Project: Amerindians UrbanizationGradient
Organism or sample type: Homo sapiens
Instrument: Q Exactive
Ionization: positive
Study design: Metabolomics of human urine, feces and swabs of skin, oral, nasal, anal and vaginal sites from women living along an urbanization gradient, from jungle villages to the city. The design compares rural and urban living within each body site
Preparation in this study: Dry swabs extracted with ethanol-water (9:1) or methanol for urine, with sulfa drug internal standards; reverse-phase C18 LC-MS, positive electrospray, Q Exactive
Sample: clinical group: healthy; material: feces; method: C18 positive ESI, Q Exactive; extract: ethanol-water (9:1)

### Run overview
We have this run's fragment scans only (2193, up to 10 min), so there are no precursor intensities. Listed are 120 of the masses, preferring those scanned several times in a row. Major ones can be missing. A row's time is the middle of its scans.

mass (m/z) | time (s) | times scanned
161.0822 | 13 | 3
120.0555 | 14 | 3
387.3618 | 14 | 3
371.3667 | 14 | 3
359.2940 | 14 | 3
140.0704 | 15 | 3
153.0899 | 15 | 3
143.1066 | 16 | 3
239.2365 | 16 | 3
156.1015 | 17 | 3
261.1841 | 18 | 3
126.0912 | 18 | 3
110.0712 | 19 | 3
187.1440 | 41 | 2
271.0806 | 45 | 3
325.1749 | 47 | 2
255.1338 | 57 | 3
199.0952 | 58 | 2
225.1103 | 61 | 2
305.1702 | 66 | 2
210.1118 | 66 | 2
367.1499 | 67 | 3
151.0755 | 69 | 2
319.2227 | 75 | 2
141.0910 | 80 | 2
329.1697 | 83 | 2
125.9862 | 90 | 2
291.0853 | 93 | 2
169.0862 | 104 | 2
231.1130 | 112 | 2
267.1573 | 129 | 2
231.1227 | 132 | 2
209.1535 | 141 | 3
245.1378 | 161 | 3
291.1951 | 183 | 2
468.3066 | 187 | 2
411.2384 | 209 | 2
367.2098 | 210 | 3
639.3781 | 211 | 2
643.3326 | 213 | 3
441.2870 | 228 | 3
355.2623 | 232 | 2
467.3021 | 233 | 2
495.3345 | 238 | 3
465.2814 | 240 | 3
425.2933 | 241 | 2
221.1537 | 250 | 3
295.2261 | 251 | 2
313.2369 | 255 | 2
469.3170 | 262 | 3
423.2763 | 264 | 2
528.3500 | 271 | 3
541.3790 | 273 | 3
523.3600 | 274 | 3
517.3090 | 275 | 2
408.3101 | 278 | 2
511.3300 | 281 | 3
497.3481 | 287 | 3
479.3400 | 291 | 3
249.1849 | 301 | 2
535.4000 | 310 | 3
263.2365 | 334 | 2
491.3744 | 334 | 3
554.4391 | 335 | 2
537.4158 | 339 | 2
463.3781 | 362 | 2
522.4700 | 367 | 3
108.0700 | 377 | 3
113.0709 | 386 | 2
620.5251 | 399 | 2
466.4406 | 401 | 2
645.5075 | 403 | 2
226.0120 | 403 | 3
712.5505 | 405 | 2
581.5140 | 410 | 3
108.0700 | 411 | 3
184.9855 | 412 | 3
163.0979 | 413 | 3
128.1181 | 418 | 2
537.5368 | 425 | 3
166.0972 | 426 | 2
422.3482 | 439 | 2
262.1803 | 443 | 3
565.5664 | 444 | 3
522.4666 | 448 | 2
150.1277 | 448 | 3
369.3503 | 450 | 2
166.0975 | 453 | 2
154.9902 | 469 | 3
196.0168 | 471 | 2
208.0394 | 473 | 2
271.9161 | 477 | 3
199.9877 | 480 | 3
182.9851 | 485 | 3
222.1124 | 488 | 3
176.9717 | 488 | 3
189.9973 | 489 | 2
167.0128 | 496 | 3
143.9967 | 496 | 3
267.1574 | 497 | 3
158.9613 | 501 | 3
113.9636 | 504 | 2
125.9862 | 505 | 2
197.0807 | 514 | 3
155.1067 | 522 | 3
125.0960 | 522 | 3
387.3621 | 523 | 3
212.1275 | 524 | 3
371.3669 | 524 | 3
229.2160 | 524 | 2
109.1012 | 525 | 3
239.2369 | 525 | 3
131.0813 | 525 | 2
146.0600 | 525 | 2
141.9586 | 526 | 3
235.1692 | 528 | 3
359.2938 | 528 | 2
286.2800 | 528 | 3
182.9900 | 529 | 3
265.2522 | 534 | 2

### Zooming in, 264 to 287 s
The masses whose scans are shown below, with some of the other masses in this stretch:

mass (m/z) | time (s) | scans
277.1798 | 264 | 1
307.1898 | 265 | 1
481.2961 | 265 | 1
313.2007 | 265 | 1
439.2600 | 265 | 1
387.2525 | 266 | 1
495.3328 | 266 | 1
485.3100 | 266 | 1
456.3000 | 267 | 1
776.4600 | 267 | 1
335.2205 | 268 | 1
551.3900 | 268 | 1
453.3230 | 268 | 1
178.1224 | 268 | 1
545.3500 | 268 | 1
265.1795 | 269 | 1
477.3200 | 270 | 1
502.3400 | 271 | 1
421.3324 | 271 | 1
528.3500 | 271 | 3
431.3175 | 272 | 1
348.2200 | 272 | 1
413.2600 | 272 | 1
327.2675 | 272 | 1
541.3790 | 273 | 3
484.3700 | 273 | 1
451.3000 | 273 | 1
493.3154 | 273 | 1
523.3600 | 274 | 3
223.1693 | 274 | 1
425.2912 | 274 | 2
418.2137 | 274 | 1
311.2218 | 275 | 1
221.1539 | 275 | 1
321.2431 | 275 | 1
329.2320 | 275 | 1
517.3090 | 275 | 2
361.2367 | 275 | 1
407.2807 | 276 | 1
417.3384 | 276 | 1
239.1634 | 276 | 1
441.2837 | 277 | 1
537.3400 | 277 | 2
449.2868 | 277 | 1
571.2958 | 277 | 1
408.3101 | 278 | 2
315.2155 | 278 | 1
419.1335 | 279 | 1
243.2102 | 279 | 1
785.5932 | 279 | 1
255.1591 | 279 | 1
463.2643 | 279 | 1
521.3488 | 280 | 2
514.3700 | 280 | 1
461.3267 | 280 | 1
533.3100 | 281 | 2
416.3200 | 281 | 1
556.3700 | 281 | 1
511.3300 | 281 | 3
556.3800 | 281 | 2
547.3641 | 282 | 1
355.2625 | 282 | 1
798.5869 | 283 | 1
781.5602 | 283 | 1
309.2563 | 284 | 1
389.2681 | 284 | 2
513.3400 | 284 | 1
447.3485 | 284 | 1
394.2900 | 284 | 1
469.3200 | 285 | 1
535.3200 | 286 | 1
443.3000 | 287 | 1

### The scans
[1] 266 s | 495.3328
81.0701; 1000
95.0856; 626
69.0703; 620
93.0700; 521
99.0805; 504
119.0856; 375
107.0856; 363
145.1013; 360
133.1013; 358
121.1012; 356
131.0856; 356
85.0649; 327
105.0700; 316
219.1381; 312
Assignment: Composition C28H47O7+; not identified further. Confidence 0.99.
Structure candidates for C28H46O7 [M+H]+, most likely first: Pladienolide A, CCC(O)C(C)C1OC1CC(C)C=CC=C(C)C1OC(=O)CC(O)CCC(C)(O)C(O)C=CC1C: 10% | CCC(O)C(C)C1OC1CC(C)C=CC=CC1OC(=O)C(C)C(O)CCC(C)(O)C(O)C=CC1C: 7% | CCC(O)C(C)C1OC1CC(C)(O)C=CC=C(C)C1OC(=O)CC(O)CCC(C)(O)CC=CC1C: 4% | CCC(O)C(C)C1OC1CC(C)C=CC=C(C)C1OC(=O)CC(O)CCC(C)(O)CCC(=O)C1C: 3% | none of these: 76%
Peak formulas, by exact mass: 69.0703 C5H9+ | 81.0701 C6H9+ | 85.0649 C5H9O+ | 93.0700 C7H9+ | 95.0856 C7H11+ | 99.0805 C6H11O+ | 105.0700 C8H9+ | 107.0856 C8H11+ | 119.0856 C9H11+ | 131.0856 C10H11+ | 145.1013 C11H13+ | 219.1381 C14H19O2+

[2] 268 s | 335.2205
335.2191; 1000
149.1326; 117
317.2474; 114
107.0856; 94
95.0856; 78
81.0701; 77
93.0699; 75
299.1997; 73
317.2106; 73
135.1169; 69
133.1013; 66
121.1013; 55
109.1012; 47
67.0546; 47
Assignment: C18H32NaO4+; most likely C18H32O4 as [M+Na]+. No structure assigned. Confidence 0.85.
Peak formulas, by exact mass: 67.0546 C5H7+ | 81.0701 C6H9+ | 93.0699 C7H9+ | 95.0856 C7H11+ | 107.0856 C8H11+ | 109.1012 C8H13+ | 149.1326 C11H17+ (C7H15NaO4 lost) | 317.2106 C18H30NaO3+ (H2O lost) | 335.2191 C18H32NaO4+ (precursor)

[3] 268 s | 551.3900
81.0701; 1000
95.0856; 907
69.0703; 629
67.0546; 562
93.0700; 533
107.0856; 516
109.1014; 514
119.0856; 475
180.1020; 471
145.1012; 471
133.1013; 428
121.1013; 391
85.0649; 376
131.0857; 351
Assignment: Tentative formulas, best first: C39H51O2+, score 0.15; C32H55O7+, score 0.12; C36H55O2S+, score 0.09. By mass alone: 145.1012 C11H13+, 131.0857 C10H11+, 119.0856 C9H11+, 109.1014 C8H13+, 107.0856 C8H11+, 95.0856 C7H11+, 93.0700 C7H9+, 81.0701 C6H9+, 69.0703 C5H9+, 67.0546 C5H7+.

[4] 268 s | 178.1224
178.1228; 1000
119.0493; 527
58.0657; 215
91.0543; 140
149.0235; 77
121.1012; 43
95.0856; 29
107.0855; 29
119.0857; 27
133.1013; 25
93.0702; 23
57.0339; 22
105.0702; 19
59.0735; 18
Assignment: C11H16NO+; most likely C11H16NO as [M]+. No structure assigned. Confidence 0.88.
Peak formulas, by exact mass: 57.0339 C3H5O+ (C8H11N lost) | 58.0657 C3H8N+ (C8H8O lost) | 91.0543 C7H7+ (C4H9NO lost) | 93.0702 C7H9+ (C4H7NO lost) | 95.0856 C7H11+ (C4H5NO lost) | 107.0855 C8H11+ (C3H5NO lost) | 119.0493 C8H7O+ (C3H9N lost) | 119.0857 C9H11+ (C2H5NO lost) | 178.1228 C11H16NO+ (precursor)

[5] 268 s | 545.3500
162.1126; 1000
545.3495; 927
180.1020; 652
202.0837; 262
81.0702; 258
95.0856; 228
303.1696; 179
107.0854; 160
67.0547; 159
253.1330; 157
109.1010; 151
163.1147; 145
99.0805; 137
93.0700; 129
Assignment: By mass alone: 109.1010 C8H13+, 107.0854 C8H11+, 95.0856 C7H11+, 93.0700 C7H9+, 81.0702 C6H9+, 67.0547 C5H7+.

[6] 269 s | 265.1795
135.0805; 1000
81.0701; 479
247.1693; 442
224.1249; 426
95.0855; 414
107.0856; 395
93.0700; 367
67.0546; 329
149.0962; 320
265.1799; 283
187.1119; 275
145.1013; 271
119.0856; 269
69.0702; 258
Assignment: Composition C16H25O3+; not identified further. Confidence 1.00.
Peak formulas, by exact mass: 67.0546 C5H7+ (C11H18O3 lost) | 69.0702 C5H9+ (C11H16O3 lost) | 81.0701 C6H9+ (C10H16O3 lost) | 93.0700 C7H9+ (C9H16O3 lost) | 95.0855 C7H11+ (C9H14O3 lost) | 107.0856 C8H11+ (C8H14O3 lost) | 119.0856 C9H11+ (C7H14O3 lost) | 135.0805 C9H11O+ (C7H14O2 lost) | 145.1013 C11H13+ (C5H12O3 lost) | 149.0962 C10H13O+ (C6H12O2 lost) | 187.1119 C13H15O+ | 247.1693 C16H23O2+ (H2O lost) | 265.1799 C16H25O3+ (precursor)

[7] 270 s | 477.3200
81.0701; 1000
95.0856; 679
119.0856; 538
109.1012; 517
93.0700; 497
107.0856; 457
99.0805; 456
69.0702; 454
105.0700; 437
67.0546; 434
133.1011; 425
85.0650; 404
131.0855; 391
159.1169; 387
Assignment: Composition C28H45O6+; not identified further. Confidence 1.00.
Peak formulas, by exact mass: 67.0546 C5H7+ | 69.0702 C5H9+ | 81.0701 C6H9+ | 85.0650 C5H9O+ | 93.0700 C7H9+ | 95.0856 C7H11+ | 99.0805 C6H11O+ | 105.0700 C8H9+ | 107.0856 C8H11+ | 109.1012 C8H13+ | 119.0856 C9H11+ | 131.0855 C10H11+ | 159.1169 C12H15+

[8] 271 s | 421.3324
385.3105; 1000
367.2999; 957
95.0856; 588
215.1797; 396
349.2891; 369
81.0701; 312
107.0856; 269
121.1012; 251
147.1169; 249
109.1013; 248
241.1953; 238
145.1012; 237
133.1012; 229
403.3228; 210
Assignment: Composition C26H45O4+; not identified further. Confidence 1.00. Class: Steroids and steroid derivatives.
Peak formulas, by exact mass: 81.0701 C6H9+ | 95.0856 C7H11+ | 107.0856 C8H11+ | 109.1013 C8H13+ | 145.1012 C11H13+ | 147.1169 C11H15+ | 215.1797 C16H23+ | 349.2891 C26H37+ | 367.2999 C26H39O+ (3 H2O lost) | 385.3105 C26H41O2+ (2 H2O lost) | 403.3228 C26H43O3+ (H2O lost)

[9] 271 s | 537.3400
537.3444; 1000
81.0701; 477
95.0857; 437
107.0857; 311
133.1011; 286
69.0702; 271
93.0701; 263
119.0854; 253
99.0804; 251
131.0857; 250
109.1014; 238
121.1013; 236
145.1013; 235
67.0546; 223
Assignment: Ion formula probably C30H49O8+. Confidence 0.52.
Structure candidates for C30H48O8 [M+H]+, most likely first: Pladienolide B, CCC(O)C(C)C1OC1CC(C)C=CC=C(C)C1OC(=O)CC(O)CCC(C)(O)C(OC(C)=O)C=CC1C: 32% | CCC(O)C(C)C1OC1CC(C)C=CC=C(C)C1OC(=O)CC(O)CCC(C)(O)C(CC(=O)O)C=CC1C: 4% | none of these: 64%
Peak formulas, by exact mass: 67.0546 C5H7+ | 69.0702 C5H9+ | 81.0701 C6H9+ | 93.0701 C7H9+ | 95.0857 C7H11+ | 99.0804 C6H11O+ | 107.0857 C8H11+ | 109.1014 C8H13+ | 119.0854 C9H11+ | 131.0857 C10H11+ | 145.1013 C11H13+ | 537.3444 C30H49O8+ (precursor)

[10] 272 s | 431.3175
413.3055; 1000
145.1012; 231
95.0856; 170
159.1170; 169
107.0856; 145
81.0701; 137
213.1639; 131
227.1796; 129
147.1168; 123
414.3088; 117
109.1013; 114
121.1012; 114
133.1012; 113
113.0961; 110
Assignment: Composition C27H43O4+; not identified further. Confidence 1.00. Class: Steroids and steroid derivatives.
Peak formulas, by exact mass: 81.0701 C6H9+ | 95.0856 C7H11+ | 107.0856 C8H11+ | 109.1013 C8H13+ | 113.0961 C7H13O+ | 145.1012 C11H13+ | 147.1168 C11H15+ | 159.1170 C12H15+ | 213.1639 C16H21+ | 227.1796 C17H23+ | 413.3055 C27H41O3+ (H2O lost)

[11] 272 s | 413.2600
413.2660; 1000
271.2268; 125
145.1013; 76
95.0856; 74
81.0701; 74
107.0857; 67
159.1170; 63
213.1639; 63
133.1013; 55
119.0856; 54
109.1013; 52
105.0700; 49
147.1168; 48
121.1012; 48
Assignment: By mass alone: 159.1170 C12H15+, 147.1168 C11H15+, 145.1013 C11H13+, 119.0856 C9H11+, 109.1013 C8H13+, 107.0857 C8H11+, 105.0700 C8H9+, 95.0856 C7H11+, 81.0701 C6H9+.

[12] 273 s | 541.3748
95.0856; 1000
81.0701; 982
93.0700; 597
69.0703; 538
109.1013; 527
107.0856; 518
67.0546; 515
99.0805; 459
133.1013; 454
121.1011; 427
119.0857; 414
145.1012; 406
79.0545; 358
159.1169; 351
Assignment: Tentative formulas, best first: C30H53O8+, score 0.33. By mass alone: 159.1169 C12H15+, 145.1012 C11H13+, 119.0857 C9H11+, 109.1013 C8H13+, 107.0856 C8H11+, 95.0856 C7H11+, 93.0700 C7H9+, 81.0701 C6H9+, 79.0545 C6H7+, 69.0703 C5H9+, 67.0546 C5H7+.

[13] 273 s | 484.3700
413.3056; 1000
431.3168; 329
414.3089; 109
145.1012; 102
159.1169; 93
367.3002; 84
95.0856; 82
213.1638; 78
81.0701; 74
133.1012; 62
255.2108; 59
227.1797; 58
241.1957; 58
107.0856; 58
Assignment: By mass alone: 159.1169 C12H15+, 145.1012 C11H13+, 107.0856 C8H11+, 95.0856 C7H11+, 81.0701 C6H9+.

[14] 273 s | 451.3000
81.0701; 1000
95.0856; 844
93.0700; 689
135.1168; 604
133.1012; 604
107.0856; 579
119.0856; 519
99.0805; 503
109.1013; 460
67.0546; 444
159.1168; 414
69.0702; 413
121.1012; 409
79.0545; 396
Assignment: Tentative formulas, best first: C21H43N2O8+, score 0.10. By mass alone: 159.1168 C12H15+, 119.0856 C9H11+, 109.1013 C8H13+, 107.0856 C8H11+, 95.0856 C7H11+, 93.0700 C7H9+, 81.0701 C6H9+, 79.0545 C6H7+, 69.0702 C5H9+, 67.0546 C5H7+.

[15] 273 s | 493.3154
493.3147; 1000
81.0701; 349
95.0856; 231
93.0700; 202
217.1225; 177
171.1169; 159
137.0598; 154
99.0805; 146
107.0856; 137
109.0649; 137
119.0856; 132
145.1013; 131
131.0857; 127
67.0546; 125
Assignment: Ion formula probably C28H45O7+. This scan alone may not settle the call. Confidence 0.76.
Peak formulas, by exact mass: 67.0546 C5H7+ | 81.0701 C6H9+ | 93.0700 C7H9+ | 95.0856 C7H11+ | 99.0805 C6H11O+ | 107.0856 C8H11+ | 109.0649 C7H9O+ | 119.0856 C9H11+ | 131.0857 C10H11+ | 137.0598 C8H9O2+ | 145.1013 C11H13+ | 171.1169 C13H15+ | 217.1225 C14H17O2+ | 493.3147 C28H45O7+ (precursor)

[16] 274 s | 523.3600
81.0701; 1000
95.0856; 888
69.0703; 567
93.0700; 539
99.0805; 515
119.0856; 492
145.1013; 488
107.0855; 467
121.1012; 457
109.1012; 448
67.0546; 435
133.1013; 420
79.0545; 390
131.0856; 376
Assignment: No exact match. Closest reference: Gymnemagenin, CC1(C)CC2C3=CCC4C5(C)CCC(O)C(C)(CO)C5CCC4(C)C3(C)CC(O)C2(CO)C(O)C1O ([M+H]+ 507.3680), shifted by +15.9949 (+O). Likely C30H50O7, observed as [M+H]+. Treat the relationship as a lead only.
Peak formulas, by exact mass: 67.0546 C5H7+ | 69.0703 C5H9+ | 79.0545 C6H7+ | 81.0701 C6H9+ | 93.0700 C7H9+ | 95.0856 C7H11+ | 107.0855 C8H11+ | 109.1012 C8H13+ | 119.0856 C9H11+ | 131.0856 C10H11+ | 145.1013 C11H13+

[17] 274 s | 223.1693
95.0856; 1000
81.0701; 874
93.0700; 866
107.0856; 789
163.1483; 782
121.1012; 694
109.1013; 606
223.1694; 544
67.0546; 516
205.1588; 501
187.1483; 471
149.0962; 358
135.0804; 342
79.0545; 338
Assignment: Composition C14H23O2+; not identified further. Confidence 1.00.
Peak formulas, by exact mass: 67.0546 C5H7+ (C9H16O2 lost) | 79.0545 C6H7+ (C8H16O2 lost) | 81.0701 C6H9+ (C8H14O2 lost) | 93.0700 C7H9+ (C7H14O2 lost) | 95.0856 C7H11+ (C7H12O2 lost) | 107.0856 C8H11+ (C6H12O2 lost) | 109.1013 C8H13+ (C6H10O2 lost) | 135.0804 C9H11O+ (C5H12O lost) | 149.0962 C10H13O+ (C4H10O lost) | 163.1483 C12H19+ (C2H4O2 lost) | 187.1483 C14H19+ (2 H2O lost) | 205.1588 C14H21O+ (H2O lost) | 223.1694 C14H23O2+ (precursor)

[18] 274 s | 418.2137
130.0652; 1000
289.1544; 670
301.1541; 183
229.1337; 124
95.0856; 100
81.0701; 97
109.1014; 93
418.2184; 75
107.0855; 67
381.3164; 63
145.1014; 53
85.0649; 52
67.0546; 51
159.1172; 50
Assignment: C25H28N3O3+; most likely C25H27N3O3 as [M+H]+. No structure assigned. Confidence 0.84.
Peak formulas, by exact mass: 67.0546 C5H7+ | 81.0701 C6H9+ | 85.0649 C5H9O+ | 95.0856 C7H11+ | 107.0855 C8H11+ | 109.1014 C8H13+ | 130.0652 C9H8N+ | 145.1014 C11H13+ | 159.1172 C12H15+ | 229.1337 C14H17N2O+ (C11H11NO2 lost) | 289.1544 C16H21N2O3+ (C9H7N lost) | 301.1541 C17H21N2O3+ (C8H7N lost)

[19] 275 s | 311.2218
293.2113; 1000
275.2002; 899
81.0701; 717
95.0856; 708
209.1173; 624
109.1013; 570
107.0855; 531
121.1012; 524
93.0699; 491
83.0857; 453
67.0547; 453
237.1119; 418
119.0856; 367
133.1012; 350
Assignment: Composition C18H31O4+; not identified further. Confidence 1.00.
Peak formulas, by exact mass: 67.0547 C5H7+ | 81.0701 C6H9+ | 83.0857 C6H11+ | 93.0699 C7H9+ | 95.0856 C7H11+ | 107.0855 C8H11+ | 109.1013 C8H13+ | 119.0856 C9H11+ (C9H20O4 lost) | 209.1173 C12H17O3+ (C6H14O lost) | 275.2002 C18H27O2+ (2 H2O lost) | 293.2113 C18H29O3+ (H2O lost)

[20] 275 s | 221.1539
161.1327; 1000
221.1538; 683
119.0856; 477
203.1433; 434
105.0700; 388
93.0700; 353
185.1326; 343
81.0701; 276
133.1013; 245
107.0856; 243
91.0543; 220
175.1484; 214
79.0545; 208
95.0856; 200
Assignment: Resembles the [M+H-H2O]+ spectrum of Walleminone (C=C1CC(O)C(O)C(C)C(=O)CC2C1CC2(C)C, m/z 235.1693); the precursor differs by -CH2. Ion formula C14H21O2+. Treat the relationship as a lead only.
Peak formulas, by exact mass: 79.0545 C6H7+ (C8H14O2 lost) | 81.0701 C6H9+ (C8H12O2 lost) | 91.0543 C7H7+ (C7H14O2 lost) | 93.0700 C7H9+ (C7H12O2 lost) | 95.0856 C7H11+ (C7H10O2 lost) | 105.0700 C8H9+ (C6H12O2 lost) | 107.0856 C8H11+ (C6H10O2 lost) | 119.0856 C9H11+ (C5H10O2 lost) | 161.1327 C12H17+ (C2H4O2 lost) | 175.1484 C13H19+ (CH2O2 lost) | 185.1326 C14H17+ (2 H2O lost) | 203.1433 C14H19O+ (H2O lost) | 221.1538 C14H21O2+ (precursor)

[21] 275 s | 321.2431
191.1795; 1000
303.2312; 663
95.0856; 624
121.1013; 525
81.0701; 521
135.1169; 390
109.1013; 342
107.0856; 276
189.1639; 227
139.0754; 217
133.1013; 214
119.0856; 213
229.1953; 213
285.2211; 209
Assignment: C20H33O3+; most likely C20H32O3 as [M+H]+. No structure assigned. Confidence 0.83.
Peak formulas, by exact mass: 81.0701 C6H9+ | 95.0856 C7H11+ | 107.0856 C8H11+ | 109.1013 C8H13+ | 119.0856 C9H11+ | 139.0754 C8H11O2+ (C12H22O lost) | 189.1639 C14H21+ (C6H12O3 lost) | 191.1795 C14H23+ (C6H10O3 lost) | 229.1953 C17H25+ (C3H8O3 lost) | 285.2211 C20H29O+ (2 H2O lost) | 303.2312 C20H31O2+ (H2O lost)

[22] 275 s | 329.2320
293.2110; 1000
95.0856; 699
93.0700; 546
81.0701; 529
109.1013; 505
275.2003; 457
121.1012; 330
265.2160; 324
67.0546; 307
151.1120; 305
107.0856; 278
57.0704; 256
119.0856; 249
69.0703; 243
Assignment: Composition C18H33O5+; not identified further. Confidence 1.00.
Peak formulas, by exact mass: 57.0704 C4H9+ | 67.0546 C5H7+ | 69.0703 C5H9+ | 81.0701 C6H9+ | 93.0700 C7H9+ | 95.0856 C7H11+ | 107.0856 C8H11+ | 109.1013 C8H13+ | 119.0856 C9H11+ | 151.1120 C10H15O+ (C8H18O4 lost) | 265.2160 C17H29O2+ (CH2O2 + H2O lost) | 275.2003 C18H27O2+ (3 H2O lost) | 293.2110 C18H29O3+ (2 H2O lost)

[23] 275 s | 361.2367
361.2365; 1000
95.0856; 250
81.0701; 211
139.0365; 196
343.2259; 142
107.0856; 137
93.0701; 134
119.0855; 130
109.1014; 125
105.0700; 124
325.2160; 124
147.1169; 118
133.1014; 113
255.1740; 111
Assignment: Composition C22H33O4+; not identified further. Confidence 0.99.
Peak formulas, by exact mass: 81.0701 C6H9+ | 93.0701 C7H9+ | 95.0856 C7H11+ | 105.0700 C8H9+ | 107.0856 C8H11+ | 109.1014 C8H13+ | 119.0855 C9H11+ | 147.1169 C11H15+ | 255.1740 C18H23O+ (C4H10O3 lost) | 325.2160 C22H29O2+ (2 H2O lost) | 343.2259 C22H31O3+ (H2O lost) | 361.2365 C22H33O4+ (precursor)

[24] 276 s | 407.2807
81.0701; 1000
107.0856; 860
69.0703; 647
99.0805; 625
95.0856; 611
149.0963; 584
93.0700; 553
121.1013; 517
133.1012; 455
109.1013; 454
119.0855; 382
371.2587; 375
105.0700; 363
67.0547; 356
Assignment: Composition C24H39O5+; not identified further. Confidence 1.00.
Peak formulas, by exact mass: 67.0547 C5H7+ | 69.0703 C5H9+ | 81.0701 C6H9+ | 93.0700 C7H9+ | 95.0856 C7H11+ | 99.0805 C6H11O+ | 105.0700 C8H9+ | 107.0856 C8H11+ | 109.1013 C8H13+ | 119.0855 C9H11+ | 149.0963 C10H13O+ | 371.2587 C24H35O3+ (2 H2O lost)

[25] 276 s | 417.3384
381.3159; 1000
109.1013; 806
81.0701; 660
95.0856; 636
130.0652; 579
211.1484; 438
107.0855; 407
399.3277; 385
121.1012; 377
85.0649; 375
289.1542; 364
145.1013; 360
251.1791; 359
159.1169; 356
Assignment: Composition C27H45O3+; not identified further. Confidence 1.00. Class: Steroids and steroid derivatives.
Structure candidates for C27H44O3 [M+H]+, most likely first: Secalciferol, C=C1CCC(O)CC1=CC=C1CCCC2(C)C1CCC2C(C)CCC(O)C(C)(C)O: 20% | C=C1CCC(O)CC1=CC=C1CCCC2(C)C1CCC2C(C)CCCC(C)(O)CO: 8% | Calcitriol, C=C1C(=CC=C2CCCC3(C)C2CCC3C(C)CCCC(C)(C)O)CC(O)CC1O: 5% | none of these: 67%
Peak formulas, by exact mass: 81.0701 C6H9+ | 85.0649 C5H9O+ | 95.0856 C7H11+ | 107.0855 C8H11+ | 109.1013 C8H13+ | 145.1013 C11H13+ | 159.1169 C12H15+ | 211.1484 C16H19+ | 381.3159 C27H41O+ (2 H2O lost) | 399.3277 C27H43O2+ (H2O lost)

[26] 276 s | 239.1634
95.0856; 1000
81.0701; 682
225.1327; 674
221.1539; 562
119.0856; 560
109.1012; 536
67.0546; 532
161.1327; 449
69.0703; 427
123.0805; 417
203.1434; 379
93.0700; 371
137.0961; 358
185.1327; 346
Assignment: Composition C14H23O3+; not identified further. Confidence 0.99.
Peak formulas, by exact mass: 67.0546 C5H7+ (C9H16O3 lost) | 69.0703 C5H9+ (C9H14O3 lost) | 81.0701 C6H9+ (C8H14O3 lost) | 93.0700 C7H9+ (C7H14O3 lost) | 95.0856 C7H11+ (C7H12O3 lost) | 109.1012 C8H13+ (C6H10O3 lost) | 119.0856 C9H11+ (C5H12O3 lost) | 123.0805 C8H11O+ (C6H12O2 lost) | 137.0961 C9H13O+ (C5H10O2 lost) | 161.1327 C12H17+ (C2H6O3 lost) | 185.1327 C14H17+ (3 H2O lost) | 203.1434 C14H19O+ (2 H2O lost) | 221.1539 C14H21O2+ (H2O lost)

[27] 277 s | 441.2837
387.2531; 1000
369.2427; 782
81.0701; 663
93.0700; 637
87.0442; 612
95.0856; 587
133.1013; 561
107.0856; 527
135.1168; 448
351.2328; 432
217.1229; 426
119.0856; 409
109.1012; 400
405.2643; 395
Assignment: C24H41O7+; most likely C24H40O7 as [M+H]+. No structure assigned. Confidence 0.89.
Peak formulas, by exact mass: 81.0701 C6H9+ | 87.0442 C4H7O2+ | 93.0700 C7H9+ | 95.0856 C7H11+ | 107.0856 C8H11+ | 109.1012 C8H13+ | 119.0856 C9H11+ | 217.1229 C14H17O2+ | 351.2328 C24H31O2+ | 369.2427 C24H33O3+ | 387.2531 C24H35O4+ (3 H2O lost) | 405.2643 C24H37O5+ (2 H2O lost)

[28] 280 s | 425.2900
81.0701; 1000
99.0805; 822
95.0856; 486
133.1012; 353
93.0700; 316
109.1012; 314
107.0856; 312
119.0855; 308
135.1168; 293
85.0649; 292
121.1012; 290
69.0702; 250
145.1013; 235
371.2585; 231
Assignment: C24H41O6+; most likely C24H40O6 as [M+H]+. No structure assigned. Confidence 0.77.
Structure candidates for C24H40O6 [M+H]+, most likely first: muqubilone, CC(=O)CCCC(C)(C)C(=O)CCC(C)=CCCC1(C)CCC(C(C)C(=O)O)OO1: 23% | CCC1C(CCCCCCC2(C)CC(C)(CC(=O)O)OO2)C2C(O)C(O)C=C(C)C12: 4% | none of these: 73%
Peak formulas, by exact mass: 69.0702 C5H9+ | 81.0701 C6H9+ | 85.0649 C5H9O+ | 93.0700 C7H9+ | 95.0856 C7H11+ | 99.0805 C6H11O+ | 107.0856 C8H11+ | 109.1012 C8H13+ | 119.0855 C9H11+ | 145.1013 C11H13+ | 371.2585 C24H35O3+ (3 H2O lost)

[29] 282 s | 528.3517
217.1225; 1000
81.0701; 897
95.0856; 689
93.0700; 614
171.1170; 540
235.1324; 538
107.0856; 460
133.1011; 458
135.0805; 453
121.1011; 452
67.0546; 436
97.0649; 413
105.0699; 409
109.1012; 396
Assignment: C28H50NO8+; most likely C28H46O8 as [M+NH4]+. No structure assigned. Confidence 0.88.
Peak formulas, by exact mass: 67.0546 C5H7+ | 81.0701 C6H9+ | 93.0700 C7H9+ | 95.0856 C7H11+ | 97.0649 C6H9O+ | 105.0699 C8H9+ | 107.0856 C8H11+ | 109.1012 C8H13+ | 135.0805 C9H11O+ | 171.1170 C13H15+ | 217.1225 C14H17O2+ | 235.1324 C14H19O3+

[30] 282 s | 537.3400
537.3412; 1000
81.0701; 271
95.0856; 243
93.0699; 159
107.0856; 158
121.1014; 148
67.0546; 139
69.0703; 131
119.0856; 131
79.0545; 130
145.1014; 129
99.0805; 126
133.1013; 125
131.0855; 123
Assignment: Ion formula probably C30H49O8+. Confidence 0.52.
Structure candidates for C30H48O8 [M+H]+, most likely first: Pladienolide B, CCC(O)C(C)C1OC1CC(C)C=CC=C(C)C1OC(=O)CC(O)CCC(C)(O)C(OC(C)=O)C=CC1C: 32% | CCC(O)C(C)C1OC1CC(C)C=CC=C(C)C1OC(=O)CC(O)CCC(C)(O)C(CC(=O)O)C=CC1C: 4% | none of these: 64%
Peak formulas, by exact mass: 67.0546 C5H7+ | 69.0703 C5H9+ | 79.0545 C6H7+ | 81.0701 C6H9+ | 93.0699 C7H9+ | 95.0856 C7H11+ | 99.0805 C6H11O+ | 107.0856 C8H11+ | 119.0856 C9H11+ | 131.0855 C10H11+ | 145.1014 C11H13+ | 537.3412 C30H49O8+ (precursor)

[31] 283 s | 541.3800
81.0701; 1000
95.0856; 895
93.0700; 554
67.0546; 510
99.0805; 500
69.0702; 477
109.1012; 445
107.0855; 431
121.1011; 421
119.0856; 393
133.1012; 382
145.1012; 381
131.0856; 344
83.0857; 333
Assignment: Tentative formulas, best first: C34H54O3P+, score 0.08. By mass alone: 145.1012 C11H13+, 131.0856 C10H11+, 119.0856 C9H11+, 109.1012 C8H13+, 107.0855 C8H11+, 95.0856 C7H11+, 93.0700 C7H9+, 83.0857 C6H11+, 81.0701 C6H9+, 69.0702 C5H9+, 67.0546 C5H7+.

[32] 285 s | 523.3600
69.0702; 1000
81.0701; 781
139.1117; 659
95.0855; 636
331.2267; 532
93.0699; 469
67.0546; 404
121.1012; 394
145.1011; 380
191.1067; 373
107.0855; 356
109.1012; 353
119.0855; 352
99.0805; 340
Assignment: Level 4: C30H51O7+.
Peak formulas, by exact mass: 67.0546 C5H7+ | 69.0702 C5H9+ | 81.0701 C6H9+ | 93.0699 C7H9+ | 95.0855 C7H11+ | 99.0805 C6H11O+ | 107.0855 C8H11+ | 109.1012 C8H13+ | 119.0855 C9H11+ | 139.1117 C9H15O+ | 145.1011 C11H13+ | 191.1067 C12H15O2+ | 331.2267 C21H31O3+ (C9H20O4 lost)

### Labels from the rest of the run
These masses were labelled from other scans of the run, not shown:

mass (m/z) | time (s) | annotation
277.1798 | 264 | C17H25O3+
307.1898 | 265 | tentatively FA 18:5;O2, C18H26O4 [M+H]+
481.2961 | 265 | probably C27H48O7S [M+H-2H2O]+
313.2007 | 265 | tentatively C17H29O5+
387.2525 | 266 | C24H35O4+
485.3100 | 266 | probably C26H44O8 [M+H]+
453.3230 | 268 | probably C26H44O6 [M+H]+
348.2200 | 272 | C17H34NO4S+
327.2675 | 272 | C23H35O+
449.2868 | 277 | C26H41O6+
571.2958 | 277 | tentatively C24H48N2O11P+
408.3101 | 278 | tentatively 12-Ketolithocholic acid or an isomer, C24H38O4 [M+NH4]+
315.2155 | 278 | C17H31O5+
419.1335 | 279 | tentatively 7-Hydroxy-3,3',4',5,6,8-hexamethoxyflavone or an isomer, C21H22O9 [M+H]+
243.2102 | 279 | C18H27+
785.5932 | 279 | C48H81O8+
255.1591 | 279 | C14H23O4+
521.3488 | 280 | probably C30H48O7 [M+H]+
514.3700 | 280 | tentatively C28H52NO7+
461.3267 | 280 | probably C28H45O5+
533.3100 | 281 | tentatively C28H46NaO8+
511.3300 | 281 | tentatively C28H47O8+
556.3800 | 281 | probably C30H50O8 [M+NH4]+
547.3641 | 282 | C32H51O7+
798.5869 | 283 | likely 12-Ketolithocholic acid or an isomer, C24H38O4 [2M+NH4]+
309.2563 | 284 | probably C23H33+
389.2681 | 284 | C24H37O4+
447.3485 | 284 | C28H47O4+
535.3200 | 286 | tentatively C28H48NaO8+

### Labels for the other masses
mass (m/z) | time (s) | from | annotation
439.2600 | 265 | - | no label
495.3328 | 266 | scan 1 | C28H47O7+
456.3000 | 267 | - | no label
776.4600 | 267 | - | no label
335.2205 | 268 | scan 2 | probably C18H32O4 [M+Na]+
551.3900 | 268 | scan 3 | no label
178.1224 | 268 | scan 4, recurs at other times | probably C11H16NO [M]+ (perhaps background, or a peak's tail)
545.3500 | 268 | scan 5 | no label
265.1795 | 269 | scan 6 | C16H25O3+
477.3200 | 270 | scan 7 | C28H45O6+
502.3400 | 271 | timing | probably [M+NH4]+ of the molecule that gives 485.3100 (C26H44O8)
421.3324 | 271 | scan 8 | C26H45O4+
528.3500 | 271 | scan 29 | probably C28H46O8 [M+NH4]+
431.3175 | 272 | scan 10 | C27H43O4+
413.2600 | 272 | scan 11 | no label
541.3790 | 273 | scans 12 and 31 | no label
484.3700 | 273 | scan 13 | no label
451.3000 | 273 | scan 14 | no label
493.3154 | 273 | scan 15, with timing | probably [M+H-H2O]+ of the molecule that gives 528.3500 (C28H46O8)
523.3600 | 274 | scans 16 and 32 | probably C30H50O7 [M+H]+
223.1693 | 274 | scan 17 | C14H23O2+
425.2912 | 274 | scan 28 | probably C24H40O6 [M+H]+
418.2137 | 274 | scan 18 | probably C25H27N3O3 [M+H]+
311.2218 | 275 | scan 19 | C18H31O4+
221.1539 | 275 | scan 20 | C14H21O2+
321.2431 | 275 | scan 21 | probably C20H32O3 [M+H]+
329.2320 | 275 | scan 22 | C18H33O5+
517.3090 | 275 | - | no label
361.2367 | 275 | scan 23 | C22H33O4+
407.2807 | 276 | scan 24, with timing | probably [M+H-H2O]+ of the molecule that gives 425.2912 (C24H40O6)
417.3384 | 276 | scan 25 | C27H45O3+
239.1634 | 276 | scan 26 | C14H23O3+
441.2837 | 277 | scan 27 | probably C24H40O7 [M+H]+
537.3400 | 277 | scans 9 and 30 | tentatively C30H49O8+
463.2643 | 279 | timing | probably [M+Na]+ of the molecule that gives 441.2837 (C24H40O7)
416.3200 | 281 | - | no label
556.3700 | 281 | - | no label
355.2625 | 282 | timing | probably [M+H-2H2O]+ of the molecule that gives 798.5869 (likely 12-Ketolithocholic acid or an isomer)
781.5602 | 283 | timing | probably [2M+H]+ of the molecule that gives 798.5869 (likely 12-Ketolithocholic acid or an isomer)
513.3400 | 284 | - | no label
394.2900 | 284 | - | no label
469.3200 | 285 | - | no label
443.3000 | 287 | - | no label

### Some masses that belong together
- At 266 s, 2 masses probably come from one molecule, C26H44O8: 485.3100 [M+H]+ and 502.3400 [M+NH4]+.
- At 271 s, 2 masses probably come from one molecule, C28H46O8: 528.3500 [M+NH4]+ and 493.3154 [M+H-H2O]+.
- At 274 s, 2 masses probably come from one molecule, C24H40O6: 425.2912 [M+H]+ and 407.2807 [M+H-H2O]+.
- At 277 s, 2 masses probably come from one molecule, C24H40O7: 441.2837 [M+H]+ and 463.2643 [M+Na]+.
- At 283 s, 3 masses probably come from one molecule, likely 12-Ketolithocholic acid or an isomer (C24H38O4): 798.5869 [2M+NH4]+, 355.2625 [M+H-2H2O]+ and 781.5602 [2M+H]+.